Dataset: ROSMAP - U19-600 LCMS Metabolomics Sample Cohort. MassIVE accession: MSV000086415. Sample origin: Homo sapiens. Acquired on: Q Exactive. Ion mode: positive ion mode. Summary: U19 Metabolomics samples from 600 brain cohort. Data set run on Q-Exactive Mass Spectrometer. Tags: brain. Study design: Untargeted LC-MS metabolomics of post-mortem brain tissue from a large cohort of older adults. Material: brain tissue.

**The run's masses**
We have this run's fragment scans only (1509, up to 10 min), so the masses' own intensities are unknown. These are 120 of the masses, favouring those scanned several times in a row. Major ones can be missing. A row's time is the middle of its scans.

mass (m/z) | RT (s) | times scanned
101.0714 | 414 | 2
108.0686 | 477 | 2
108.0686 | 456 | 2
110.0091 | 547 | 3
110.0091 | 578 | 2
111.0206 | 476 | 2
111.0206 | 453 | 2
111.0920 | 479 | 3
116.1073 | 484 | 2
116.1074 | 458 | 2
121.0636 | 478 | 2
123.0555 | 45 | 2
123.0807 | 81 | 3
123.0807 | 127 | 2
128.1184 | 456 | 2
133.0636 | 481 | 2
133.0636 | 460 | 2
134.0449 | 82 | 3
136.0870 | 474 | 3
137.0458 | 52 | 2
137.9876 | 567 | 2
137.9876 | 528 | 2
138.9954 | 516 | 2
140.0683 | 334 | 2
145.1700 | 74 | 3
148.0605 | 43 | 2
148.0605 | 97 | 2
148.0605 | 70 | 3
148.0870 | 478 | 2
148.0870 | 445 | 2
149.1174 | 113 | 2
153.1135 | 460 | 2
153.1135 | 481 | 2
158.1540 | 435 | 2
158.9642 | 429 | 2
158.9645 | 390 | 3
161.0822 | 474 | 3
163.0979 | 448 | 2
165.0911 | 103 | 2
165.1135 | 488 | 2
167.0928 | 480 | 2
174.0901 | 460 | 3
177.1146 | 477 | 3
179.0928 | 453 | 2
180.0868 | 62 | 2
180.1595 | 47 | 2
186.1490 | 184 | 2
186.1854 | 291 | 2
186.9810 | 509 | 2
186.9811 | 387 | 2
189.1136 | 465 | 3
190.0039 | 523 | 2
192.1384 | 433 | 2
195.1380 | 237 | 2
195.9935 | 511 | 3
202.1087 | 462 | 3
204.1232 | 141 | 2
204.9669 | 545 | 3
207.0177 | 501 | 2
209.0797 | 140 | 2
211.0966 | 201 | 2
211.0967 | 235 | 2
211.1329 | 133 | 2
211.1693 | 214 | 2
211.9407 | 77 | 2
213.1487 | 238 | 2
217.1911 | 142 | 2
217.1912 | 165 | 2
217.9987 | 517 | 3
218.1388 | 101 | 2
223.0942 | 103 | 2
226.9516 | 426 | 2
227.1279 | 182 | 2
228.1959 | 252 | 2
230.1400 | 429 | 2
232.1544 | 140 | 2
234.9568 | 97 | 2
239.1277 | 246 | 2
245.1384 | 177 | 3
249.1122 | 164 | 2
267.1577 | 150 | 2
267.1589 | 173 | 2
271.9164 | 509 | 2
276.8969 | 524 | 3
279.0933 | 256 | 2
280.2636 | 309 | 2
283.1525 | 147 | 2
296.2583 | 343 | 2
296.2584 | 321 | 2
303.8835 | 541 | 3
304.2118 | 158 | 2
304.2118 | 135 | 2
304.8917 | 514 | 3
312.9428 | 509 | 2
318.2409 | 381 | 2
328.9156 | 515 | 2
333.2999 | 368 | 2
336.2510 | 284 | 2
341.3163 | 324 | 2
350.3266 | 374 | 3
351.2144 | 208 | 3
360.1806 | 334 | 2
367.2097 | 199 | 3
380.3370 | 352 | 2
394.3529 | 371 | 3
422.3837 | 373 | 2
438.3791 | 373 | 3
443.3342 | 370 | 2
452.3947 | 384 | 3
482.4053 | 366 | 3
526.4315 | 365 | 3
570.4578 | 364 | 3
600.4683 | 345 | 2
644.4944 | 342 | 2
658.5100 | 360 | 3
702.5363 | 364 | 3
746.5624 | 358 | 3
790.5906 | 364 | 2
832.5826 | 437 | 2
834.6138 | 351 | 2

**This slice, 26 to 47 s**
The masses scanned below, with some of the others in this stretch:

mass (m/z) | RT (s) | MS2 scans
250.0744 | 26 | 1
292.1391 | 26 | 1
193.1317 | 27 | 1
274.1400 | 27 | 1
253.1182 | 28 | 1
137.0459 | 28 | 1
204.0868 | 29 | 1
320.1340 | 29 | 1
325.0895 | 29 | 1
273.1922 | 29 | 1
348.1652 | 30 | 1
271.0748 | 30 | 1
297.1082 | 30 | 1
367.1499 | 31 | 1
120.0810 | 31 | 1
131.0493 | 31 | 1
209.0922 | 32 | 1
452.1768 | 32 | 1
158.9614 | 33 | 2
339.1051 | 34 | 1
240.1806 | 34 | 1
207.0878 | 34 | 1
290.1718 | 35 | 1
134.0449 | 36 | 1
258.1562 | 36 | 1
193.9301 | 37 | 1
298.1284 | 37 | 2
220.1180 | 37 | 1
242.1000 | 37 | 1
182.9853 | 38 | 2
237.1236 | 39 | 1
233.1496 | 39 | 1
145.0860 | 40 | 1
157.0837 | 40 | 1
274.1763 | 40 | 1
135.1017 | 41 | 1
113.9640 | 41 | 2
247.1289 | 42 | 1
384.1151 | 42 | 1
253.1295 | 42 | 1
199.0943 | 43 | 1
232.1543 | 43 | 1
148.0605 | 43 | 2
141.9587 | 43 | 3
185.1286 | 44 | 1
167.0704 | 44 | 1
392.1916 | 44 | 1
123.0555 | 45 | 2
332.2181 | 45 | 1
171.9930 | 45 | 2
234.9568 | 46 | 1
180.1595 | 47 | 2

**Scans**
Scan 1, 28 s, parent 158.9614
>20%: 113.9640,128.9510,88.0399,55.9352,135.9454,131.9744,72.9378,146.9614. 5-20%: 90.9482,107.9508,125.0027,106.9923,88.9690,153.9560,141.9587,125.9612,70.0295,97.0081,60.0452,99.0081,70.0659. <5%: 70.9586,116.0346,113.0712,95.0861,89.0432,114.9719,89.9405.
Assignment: Reads as salt cluster ion. Estimated probability 0.80.

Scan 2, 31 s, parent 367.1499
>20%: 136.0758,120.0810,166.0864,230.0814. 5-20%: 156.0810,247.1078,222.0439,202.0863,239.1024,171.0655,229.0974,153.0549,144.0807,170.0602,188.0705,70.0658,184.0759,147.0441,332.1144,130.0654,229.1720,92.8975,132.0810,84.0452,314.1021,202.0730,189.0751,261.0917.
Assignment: C17H23N2O7+; most likely C17H22N2O7 as [M+H]+. No structure assigned. Estimated probability 0.76.
Assigned peaks:
332.1144: C17H18NO6+ (loss of H2O + NH3)
247.1078: C13H15N2O3+
239.1024: C11H15N2O4+
230.0814: C13H12NO3+
229.0974: C13H13N2O2+
202.0863: C12H12NO2+
188.0705: C11H10NO2+
184.0759: C12H10NO+
171.0655: C8H11O4+
170.0602: C11H8NO+
166.0864: C9H12NO2+
156.0810: C11H10N+
153.0549: C8H9O3+
147.0441: C9H7O2+
144.0807: C10H10N+
136.0758: C8H10NO+
132.0810: C9H10N+
130.0654: C9H8N+
120.0810: C8H10N+
84.0452: C4H6NO+
70.0658: C4H8N+
Chance of each structure for C17H22N2O7 [M+H]+:
Tryptophan 2-C-mannoside, NC(Cc1c(C2OC(CO)C(O)C(O)C2O)[nH]c2ccccc12)C(=O)O 0.28
1-beta-D-Glucopyranosyl-L-tryptophan, NC(Cc1cn(C2OC(CO)C(O)C(O)C2O)c2ccccc12)C(=O)O 0.07
something else 0.65

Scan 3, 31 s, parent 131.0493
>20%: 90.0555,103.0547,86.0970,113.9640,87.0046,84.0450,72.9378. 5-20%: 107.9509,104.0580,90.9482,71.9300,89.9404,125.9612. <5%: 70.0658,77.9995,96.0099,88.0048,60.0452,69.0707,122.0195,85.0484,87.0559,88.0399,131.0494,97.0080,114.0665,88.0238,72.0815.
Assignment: Precursor loses CO to 103.0547. Small ions: 103.0547 C8H7+.

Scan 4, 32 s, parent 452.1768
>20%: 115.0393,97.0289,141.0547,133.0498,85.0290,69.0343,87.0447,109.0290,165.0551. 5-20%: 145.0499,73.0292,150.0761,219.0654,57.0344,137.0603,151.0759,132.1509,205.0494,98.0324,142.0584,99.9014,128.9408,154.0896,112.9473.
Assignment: Tentatively COc1cc(OC2OC(COC3OCC(O)(CO)C3O)C(O)C(O)C2O)ccc1O or a related isomer (C18H26O12, [M+NH4]+). Estimated probability 0.52.
Assigned peaks:
219.0654: C12H11O4+
205.0494: C11H9O4+
165.0551: C9H9O3+
151.0759: C9H11O2+
150.0761: C5H12NO4+
145.0499: C6H9O4+
141.0547: C7H9O3+
137.0603: C8H9O2+
133.0498: C5H9O4+
115.0393: C5H7O3+
109.0290: C6H5O2+
97.0289: C5H5O2+
87.0447: C4H7O2+
85.0290: C4H5O2+
73.0292: C3H5O2+
69.0343: C4H5O+
57.0344: C3H5O+
Chance of each structure for C18H26O12 [M+NH4]+:
COc1cc(OC2OC(COC3OCC(O)(CO)C3O)C(O)C(O)C2O)ccc1O 0.32
COc1cc(OC2OC(CO)C(O)C(O)C2OC2OCC(O)(CO)C2O)ccc1O 0.05
something else 0.63

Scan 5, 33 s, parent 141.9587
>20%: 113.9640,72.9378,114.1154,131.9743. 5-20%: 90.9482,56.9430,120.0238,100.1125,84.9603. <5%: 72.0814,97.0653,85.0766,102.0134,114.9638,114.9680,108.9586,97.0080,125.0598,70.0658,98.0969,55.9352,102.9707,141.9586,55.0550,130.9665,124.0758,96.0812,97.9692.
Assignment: Reads as inorganic or metal-containing ion. Estimated probability 0.80.

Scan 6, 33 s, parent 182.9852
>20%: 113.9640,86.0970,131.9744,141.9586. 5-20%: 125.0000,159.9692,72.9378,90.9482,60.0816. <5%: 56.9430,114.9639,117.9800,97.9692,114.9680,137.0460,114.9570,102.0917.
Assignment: Reads as inorganic or metal-containing ion. Estimated probability 0.80.

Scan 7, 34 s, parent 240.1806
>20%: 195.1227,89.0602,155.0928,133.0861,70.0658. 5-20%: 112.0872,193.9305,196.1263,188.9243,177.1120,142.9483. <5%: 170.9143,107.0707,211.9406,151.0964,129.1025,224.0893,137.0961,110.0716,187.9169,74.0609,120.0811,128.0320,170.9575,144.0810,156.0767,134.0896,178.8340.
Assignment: The ion is C10H26NO5+. Estimated probability 0.93. Class: Organooxygen compounds.
Assigned peaks:
195.1227: C8H19O5+ (loss of C2H7N)
177.1120: C8H17O4+
107.0707: C4H11O3+
89.0602: C4H9O2+

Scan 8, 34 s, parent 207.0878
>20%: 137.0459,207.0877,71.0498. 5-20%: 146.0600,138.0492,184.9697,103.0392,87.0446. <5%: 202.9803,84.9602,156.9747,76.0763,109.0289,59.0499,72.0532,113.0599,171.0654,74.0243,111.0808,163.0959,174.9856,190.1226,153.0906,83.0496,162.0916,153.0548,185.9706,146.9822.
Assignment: C9H11N4O2+; most likely C9H10N4O2 as [M+H]+. No structure assigned. Estimated probability 0.82.
Assigned peaks:
207.0877: precursor
137.0459: C5H5N4O+ (loss of C4H6O)
87.0446: C4H7O2+
71.0498: C4H7O+
Chance of each structure for C9H10N4O2 [M+H]+:
CC(=O)CCn1cnc2c(=O)[nH]cnc21 (in silico) 0.09
CC(=O)CCn1cnc2nc[nH]c(=O)c21 (in silico) 0.05
9-(oxolan-2-yl)-1H-purin-6-one, O=c1[nH]cnc2c1ncn2C1CCCO1 0.04
9-[(Z)-4-hydroxybut-2-enyl]-1H-purin-6-one, O=c1[nH]cnc2c1ncn2CC=CCO 0.03
something else 0.79

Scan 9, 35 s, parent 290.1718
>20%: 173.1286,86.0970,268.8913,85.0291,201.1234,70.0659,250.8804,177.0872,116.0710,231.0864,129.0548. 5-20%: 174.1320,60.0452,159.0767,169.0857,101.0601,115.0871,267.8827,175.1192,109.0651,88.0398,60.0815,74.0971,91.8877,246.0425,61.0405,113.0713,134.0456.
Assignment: C12H24N3O5+; most likely C12H23N3O5 as [M+H]+. No structure assigned. Estimated probability 0.88.
Assigned peaks:
201.1234: C9H17N2O3+ (loss of C3H7NO2)
177.0872: C6H13N2O4+
173.1286: C8H17N2O2+
169.0857: C9H13O3+
159.0767: C6H11N2O3+
134.0456: C4H8NO4+
129.0548: C6H9O3+
116.0710: C5H10NO2+
115.0871: C5H11N2O+
113.0713: C5H9N2O+
109.0651: C7H9O+
101.0601: C5H9O2+
88.0398: C3H6NO2+
86.0970: C5H12N+
85.0291: C4H5O2+
74.0971: C4H12N+
70.0659: C4H8N+
60.0815: C3H10N+
60.0452: C2H6NO+

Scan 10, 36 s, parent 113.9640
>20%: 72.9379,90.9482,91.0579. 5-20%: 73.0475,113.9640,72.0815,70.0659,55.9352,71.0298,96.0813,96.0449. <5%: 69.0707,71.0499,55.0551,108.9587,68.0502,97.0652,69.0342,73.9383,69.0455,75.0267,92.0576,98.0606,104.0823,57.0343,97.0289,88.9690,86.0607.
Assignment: Reads as iron adduct ion (FeC2H4NO+). Estimated probability 0.97.

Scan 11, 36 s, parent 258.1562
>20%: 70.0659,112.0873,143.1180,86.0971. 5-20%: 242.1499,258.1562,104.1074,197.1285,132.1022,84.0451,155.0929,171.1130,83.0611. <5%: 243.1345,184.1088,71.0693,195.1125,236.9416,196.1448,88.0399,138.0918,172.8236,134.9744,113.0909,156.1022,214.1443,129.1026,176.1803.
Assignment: Small ions: 171.1130 C8H15N2O2+, 155.0929 C6H11N4O+, 143.1180 C7H15N2O+, 112.0873 C5H10N3+, 104.1074 C5H14NO+.

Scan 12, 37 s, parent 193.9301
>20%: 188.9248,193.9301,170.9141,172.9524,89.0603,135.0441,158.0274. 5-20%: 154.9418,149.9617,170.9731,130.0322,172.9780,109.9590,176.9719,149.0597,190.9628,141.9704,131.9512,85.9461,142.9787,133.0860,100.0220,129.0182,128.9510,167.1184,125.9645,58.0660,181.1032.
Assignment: Reads as inorganic or metal-containing ion. Estimated probability 0.80.

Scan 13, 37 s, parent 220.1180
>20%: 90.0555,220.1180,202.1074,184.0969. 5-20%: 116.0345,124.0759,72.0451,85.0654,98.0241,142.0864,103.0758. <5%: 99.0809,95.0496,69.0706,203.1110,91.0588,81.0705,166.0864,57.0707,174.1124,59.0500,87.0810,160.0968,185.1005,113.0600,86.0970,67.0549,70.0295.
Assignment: Neutral formula C9H17NO5 ([M+H]+); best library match pantothenic acid, SMILES CC(C)(CO)C(O)C(=O)NCCC(=O)O. A positional isomer or stereoisomer could give the same spectrum. (Organic oxygen compounds / Organooxygen compounds).
Assigned peaks:
220.1180: precursor
202.1074: C9H16NO4+ (loss of H2O)
184.0969: C9H14NO3+ (loss of 2 H2O)
174.1124: C8H16NO3+ (loss of CH2O2)
166.0864: C9H12NO2+ (loss of 3 H2O)
160.0968: C7H14NO3+ (*CNC(=O)C(O)C(C)(C)CO)
142.0864: C7H12NO2+ (loss of C2H6O3)
124.0759: C7H10NO+
116.0345: C4H6NO3+ (*C(=O)NCCC(=O)O)
113.0600: C6H9O2+
103.0758: C5H11O2+ (*C(O)C(C)(C)CO)
98.0241: C4H4NO2+
95.0496: C6H7O+
90.0555: C3H8NO2+
87.0810: C5H11O+
86.0970: C5H12N+
85.0654: C5H9O+
72.0451: C3H6NO+
70.0295: C3H4NO+
69.0706: C5H9+
67.0549: C5H7+
59.0500: C3H7O+
57.0707: C4H9+

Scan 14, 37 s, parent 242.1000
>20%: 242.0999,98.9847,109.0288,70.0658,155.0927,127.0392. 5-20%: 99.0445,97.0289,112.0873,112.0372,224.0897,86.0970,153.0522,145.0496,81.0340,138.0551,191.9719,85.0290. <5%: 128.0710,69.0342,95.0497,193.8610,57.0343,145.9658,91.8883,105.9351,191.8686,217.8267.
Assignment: Comes out with scan 13, and together they fit one molecule, C9H17NO5, as [M+H]+ there and [M+Na]+ here. So this ion is probably C9H17NNaO5+.
Assigned peaks:
242.0999: precursor
224.0897: C9H15NNaO4+ (loss of H2O)
153.0522: C6H10NaO3+ (loss of C3H7NO2)
145.0496: C6H9O4+ (loss of C3H8NNaO)
138.0551: C7H8NO2+
128.0710: C6H10NO2+
127.0392: C6H7O3+
112.0372: C3H7NNaO2+
109.0288: C6H5O2+
99.0445: C5H7O2+
97.0289: C5H5O2+
95.0497: C6H7O+
86.0970: C5H12N+
85.0290: C4H5O2+
81.0340: C5H5O+
70.0658: C4H8N+
69.0342: C4H5O+
57.0343: C3H5O+
Chance of each structure for C9H17NO5 [M+Na]+:
pantothenic acid, CC(C)(CO)C(O)C(=O)NCCC(=O)O 0.27
something else 0.73

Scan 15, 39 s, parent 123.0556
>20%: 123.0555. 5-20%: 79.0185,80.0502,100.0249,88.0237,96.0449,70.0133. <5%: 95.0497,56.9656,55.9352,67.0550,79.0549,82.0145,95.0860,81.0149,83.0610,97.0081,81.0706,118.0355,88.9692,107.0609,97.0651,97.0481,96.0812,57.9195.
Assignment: Likely Nicotinamide, NC(=O)c1cccnc1 (C6H6N2O, [M+H]+).

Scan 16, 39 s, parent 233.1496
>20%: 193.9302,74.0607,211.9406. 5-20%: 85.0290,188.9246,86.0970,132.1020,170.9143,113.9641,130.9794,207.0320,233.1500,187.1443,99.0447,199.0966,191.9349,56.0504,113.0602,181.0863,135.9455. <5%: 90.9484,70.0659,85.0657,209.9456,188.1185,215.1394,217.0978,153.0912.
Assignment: The ion is C10H21N2O4+. A better scan would help confirm this. Much of the strong signal is not assigned to this ion.

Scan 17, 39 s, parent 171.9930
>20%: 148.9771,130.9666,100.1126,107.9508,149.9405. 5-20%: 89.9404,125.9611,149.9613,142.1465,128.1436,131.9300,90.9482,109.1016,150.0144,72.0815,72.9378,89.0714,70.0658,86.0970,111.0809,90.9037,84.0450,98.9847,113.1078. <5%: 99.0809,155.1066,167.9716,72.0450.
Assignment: Reads as inorganic or metal-containing ion. Estimated probability 0.80.

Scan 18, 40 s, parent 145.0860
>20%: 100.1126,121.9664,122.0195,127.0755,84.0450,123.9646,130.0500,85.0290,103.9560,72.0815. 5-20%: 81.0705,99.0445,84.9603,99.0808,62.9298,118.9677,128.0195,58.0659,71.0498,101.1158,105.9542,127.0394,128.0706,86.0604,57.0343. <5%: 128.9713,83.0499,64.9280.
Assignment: C7H13O3+; most likely C7H12O3 as [M+H]+. No structure assigned. Much of the strong signal is not assigned to this ion.

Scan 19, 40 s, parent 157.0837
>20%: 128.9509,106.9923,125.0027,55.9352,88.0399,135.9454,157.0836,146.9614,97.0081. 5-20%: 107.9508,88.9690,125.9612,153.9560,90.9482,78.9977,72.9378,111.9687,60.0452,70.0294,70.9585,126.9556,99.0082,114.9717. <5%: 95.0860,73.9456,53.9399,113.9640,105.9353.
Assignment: The ion is C6H14NaO3+. Another ion of the same compound would help confirm this. Much of the strong signal is not assigned to this ion.

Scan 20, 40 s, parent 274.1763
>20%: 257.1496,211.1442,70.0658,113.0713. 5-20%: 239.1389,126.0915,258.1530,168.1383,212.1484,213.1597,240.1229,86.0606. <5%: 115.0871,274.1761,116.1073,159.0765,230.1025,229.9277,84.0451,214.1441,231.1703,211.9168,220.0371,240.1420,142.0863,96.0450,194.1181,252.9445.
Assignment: C12H24N3O4+; most likely C12H23N3O4 as [M+H]+. No structure assigned. Estimated probability 0.77. Class: Carboxylic acids and derivatives.
Assigned peaks:
274.1761: precursor
257.1496: C12H21N2O4+ (loss of NH3)
239.1389: C12H19N2O3+ (loss of H2O + NH3)
213.1597: C11H21N2O2+ (loss of CH3NO2)
211.1442: C11H19N2O2+ (loss of CH5NO2)
168.1383: C10H18NO+
126.0915: C7H12NO+
115.0871: C5H11N2O+
113.0713: C5H9N2O+
86.0606: C4H8NO+
70.0658: C4H8N+
Chance of each structure for C12H23N3O4 [M+H]+:
Citrulline-C6:0, CCCCCC(=O)NC(CCCNC(N)=O)C(=O)O (in silico) 0.17
something else 0.83

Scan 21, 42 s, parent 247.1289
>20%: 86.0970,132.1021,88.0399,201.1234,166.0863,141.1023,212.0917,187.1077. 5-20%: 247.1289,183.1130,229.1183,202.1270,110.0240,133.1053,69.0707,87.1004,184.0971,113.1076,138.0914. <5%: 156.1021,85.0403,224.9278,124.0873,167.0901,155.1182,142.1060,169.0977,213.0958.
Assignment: C10H19N2O5+; most likely C10H18N2O5 as [M+H]+. No structure assigned. Estimated probability 0.98. Class: Carboxylic acids and derivatives.
Assigned peaks:
247.1289: precursor
229.1183: C10H17N2O4+ (loss of H2O)
212.0917: C10H14NO4+ (loss of H2O + NH3)
201.1234: C9H17N2O3+ (loss of CH2O2)
187.1077: C8H15N2O3+ (loss of C2H4O2)
184.0971: C9H14NO3+ (loss of CH5NO2)
183.1130: C9H15N2O2+ (loss of CH2O2 + H2O)
166.0863: C9H12NO2+
156.1021: C8H14NO2+ (loss of C2H5NO3)
141.1023: C7H13N2O+
138.0914: C8H12NO+
132.1021: C6H14NO2+
113.1076: C6H13N2+
110.0240: C5H4NO2+
88.0399: C3H6NO2+
86.0970: C5H12N+
85.0403: C3H5N2O+
69.0707: C5H9+

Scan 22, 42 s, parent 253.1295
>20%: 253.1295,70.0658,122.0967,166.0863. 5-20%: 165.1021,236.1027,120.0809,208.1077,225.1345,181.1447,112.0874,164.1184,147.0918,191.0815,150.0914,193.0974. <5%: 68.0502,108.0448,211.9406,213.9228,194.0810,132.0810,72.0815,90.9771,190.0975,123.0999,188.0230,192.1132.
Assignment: C11H17N4O3+; most likely C11H16N4O3 as [M+H]+. No structure assigned. Estimated probability 0.72.
Assigned peaks:
253.1295: precursor
236.1027: C11H14N3O3+ (loss of NH3)
225.1345: C10H17N4O2+ (loss of CO)
208.1077: C10H14N3O2+ (loss of CH3NO)
194.0810: C10H12NO3+ (loss of CH5N3)
193.0974: C10H13N2O2+ (loss of CH4N2O)
192.1132: C10H14N3O+ (loss of CH3NO2)
191.0815: C10H11N2O2+ (loss of CH6N2O)
190.0975: C10H12N3O+ (loss of CH5NO2)
181.1447: C9H17N4+ (loss of C2O3)
166.0863: C9H12NO2+ (loss of C2H5N3O)
165.1021: C9H13N2O+ (loss of C2H4N2O2)
164.1184: C9H14N3+ (loss of C2H3NO3)
150.0914: C9H12NO+
147.0918: C9H11N2+
132.0810: C9H10N+
122.0967: C8H12N+
120.0809: C8H10N+
112.0874: C5H10N3+
108.0448: C6H6NO+
72.0815: C4H10N+
70.0658: C4H8N+
68.0502: C4H6N+

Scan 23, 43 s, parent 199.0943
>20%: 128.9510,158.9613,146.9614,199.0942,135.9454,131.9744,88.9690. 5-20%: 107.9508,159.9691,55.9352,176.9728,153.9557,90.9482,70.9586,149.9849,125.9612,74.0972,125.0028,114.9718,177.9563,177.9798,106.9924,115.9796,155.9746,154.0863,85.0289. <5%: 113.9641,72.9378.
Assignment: The ion is C8H16NaO4+. Another ion of the same compound would help confirm this. Much of the strong signal is not assigned to this ion.

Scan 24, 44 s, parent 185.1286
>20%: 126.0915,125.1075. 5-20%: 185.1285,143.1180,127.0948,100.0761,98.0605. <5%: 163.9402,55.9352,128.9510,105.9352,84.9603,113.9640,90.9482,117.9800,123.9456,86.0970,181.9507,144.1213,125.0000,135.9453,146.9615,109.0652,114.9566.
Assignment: Tentatively N-[3-(2-oxopyrrolidin-1-yl)propyl]acetamide, CC(=O)NCCCN1CCCC1=O (C9H16N2O2, [M+H]+). Estimated probability 0.50.
Assigned peaks:
185.1285: precursor
143.1180: C7H15N2O+ (loss of C2H2O)
126.0915: C7H12NO+ (loss of C2H5NO)
125.1075: C7H13N2+ (loss of C2H4O2)
100.0761: C5H10NO+ (loss of C4H7NO)
98.0605: C5H8NO+ (loss of C4H9NO)
Chance of each structure for C9H16N2O2 [M+H]+:
N-[3-(2-oxopyrrolidin-1-yl)propyl]acetamide, CC(=O)NCCCN1CCCC1=O 0.50
something else 0.50

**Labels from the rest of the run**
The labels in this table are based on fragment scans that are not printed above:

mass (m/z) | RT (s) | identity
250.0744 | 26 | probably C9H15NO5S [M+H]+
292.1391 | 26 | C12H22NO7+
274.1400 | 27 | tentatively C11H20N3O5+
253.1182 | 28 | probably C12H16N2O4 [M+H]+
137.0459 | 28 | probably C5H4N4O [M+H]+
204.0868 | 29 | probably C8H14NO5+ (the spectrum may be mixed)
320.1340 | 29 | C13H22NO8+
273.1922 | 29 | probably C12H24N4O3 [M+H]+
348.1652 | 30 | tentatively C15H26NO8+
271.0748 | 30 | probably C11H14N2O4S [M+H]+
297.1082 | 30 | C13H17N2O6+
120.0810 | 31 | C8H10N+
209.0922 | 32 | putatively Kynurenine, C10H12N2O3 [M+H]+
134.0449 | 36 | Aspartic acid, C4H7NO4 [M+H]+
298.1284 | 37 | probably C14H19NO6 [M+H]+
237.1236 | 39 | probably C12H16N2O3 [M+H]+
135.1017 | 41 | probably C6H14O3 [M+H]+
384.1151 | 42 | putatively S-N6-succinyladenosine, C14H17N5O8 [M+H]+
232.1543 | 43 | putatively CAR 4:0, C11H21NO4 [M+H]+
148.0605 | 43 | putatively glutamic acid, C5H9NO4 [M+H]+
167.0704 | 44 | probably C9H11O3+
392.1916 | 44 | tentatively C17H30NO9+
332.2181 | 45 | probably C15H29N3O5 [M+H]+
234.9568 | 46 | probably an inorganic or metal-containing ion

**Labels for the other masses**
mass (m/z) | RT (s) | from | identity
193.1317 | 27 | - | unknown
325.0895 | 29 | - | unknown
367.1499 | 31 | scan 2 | probably C17H22N2O7 [M+H]+
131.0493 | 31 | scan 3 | unknown
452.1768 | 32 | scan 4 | tentatively COc1cc(OC2OC(COC3OCC(O)(CO)C3O)C(O)C(O)C2O)ccc1O or an isomer, C18H26O12 [M+NH4]+
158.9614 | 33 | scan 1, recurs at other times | probably a salt cluster ion (perhaps background, or a peak's tail)
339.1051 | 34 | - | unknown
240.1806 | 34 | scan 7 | C10H26NO5+
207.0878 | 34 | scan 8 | probably C9H10N4O2 [M+H]+
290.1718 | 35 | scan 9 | probably C12H23N3O5 [M+H]+
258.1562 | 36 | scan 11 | unknown
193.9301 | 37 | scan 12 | probably an inorganic or metal-containing ion
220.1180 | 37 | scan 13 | putatively pantothenic acid, C9H17NO5 [M+H]+
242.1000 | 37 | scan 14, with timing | probably [M+Na]+ of the molecule that gives 220.1180 (putatively pantothenic acid)
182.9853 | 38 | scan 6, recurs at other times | probably an inorganic or metal-containing ion (perhaps background, or a peak's tail)
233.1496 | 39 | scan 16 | probably C10H21N2O4+ (the spectrum may be mixed)
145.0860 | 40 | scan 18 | probably C7H12O3 [M+H]+ (the spectrum may be mixed)
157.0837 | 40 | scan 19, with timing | probably [M+Na]+ of the molecule that gives 135.1017 (C6H14O3)
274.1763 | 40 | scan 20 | probably C12H23N3O4 [M+H]+
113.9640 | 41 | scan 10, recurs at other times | probably an iron adduct ion (perhaps background, or a peak's tail)
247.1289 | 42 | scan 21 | probably C10H18N2O5 [M+H]+
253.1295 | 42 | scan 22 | probably C11H16N4O3 [M+H]+
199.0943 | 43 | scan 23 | probably C8H16NaO4+ (the spectrum may be mixed)
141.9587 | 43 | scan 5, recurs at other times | probably an inorganic or metal-containing ion (perhaps background, or a peak's tail)
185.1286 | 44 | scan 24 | tentatively N-[3-(2-oxopyrrolidin-1-yl)propyl]acetamide, C9H16N2O2 [M+H]+
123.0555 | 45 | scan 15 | likely Nicotinamide, C6H6N2O [M+H]+
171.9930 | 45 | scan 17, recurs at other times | probably an inorganic or metal-containing ion (perhaps background, or a peak's tail)
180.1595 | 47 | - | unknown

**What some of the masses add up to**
- At 37 s, 2 masses probably come from one molecule, putatively pantothenic acid (C9H17NO5): 220.1180 [M+H]+ and 242.1000 [M+Na]+.
- At 41 s, 2 masses probably come from one molecule, C6H14O3: 135.1017 [M+H]+ and 157.0837 [M+Na]+.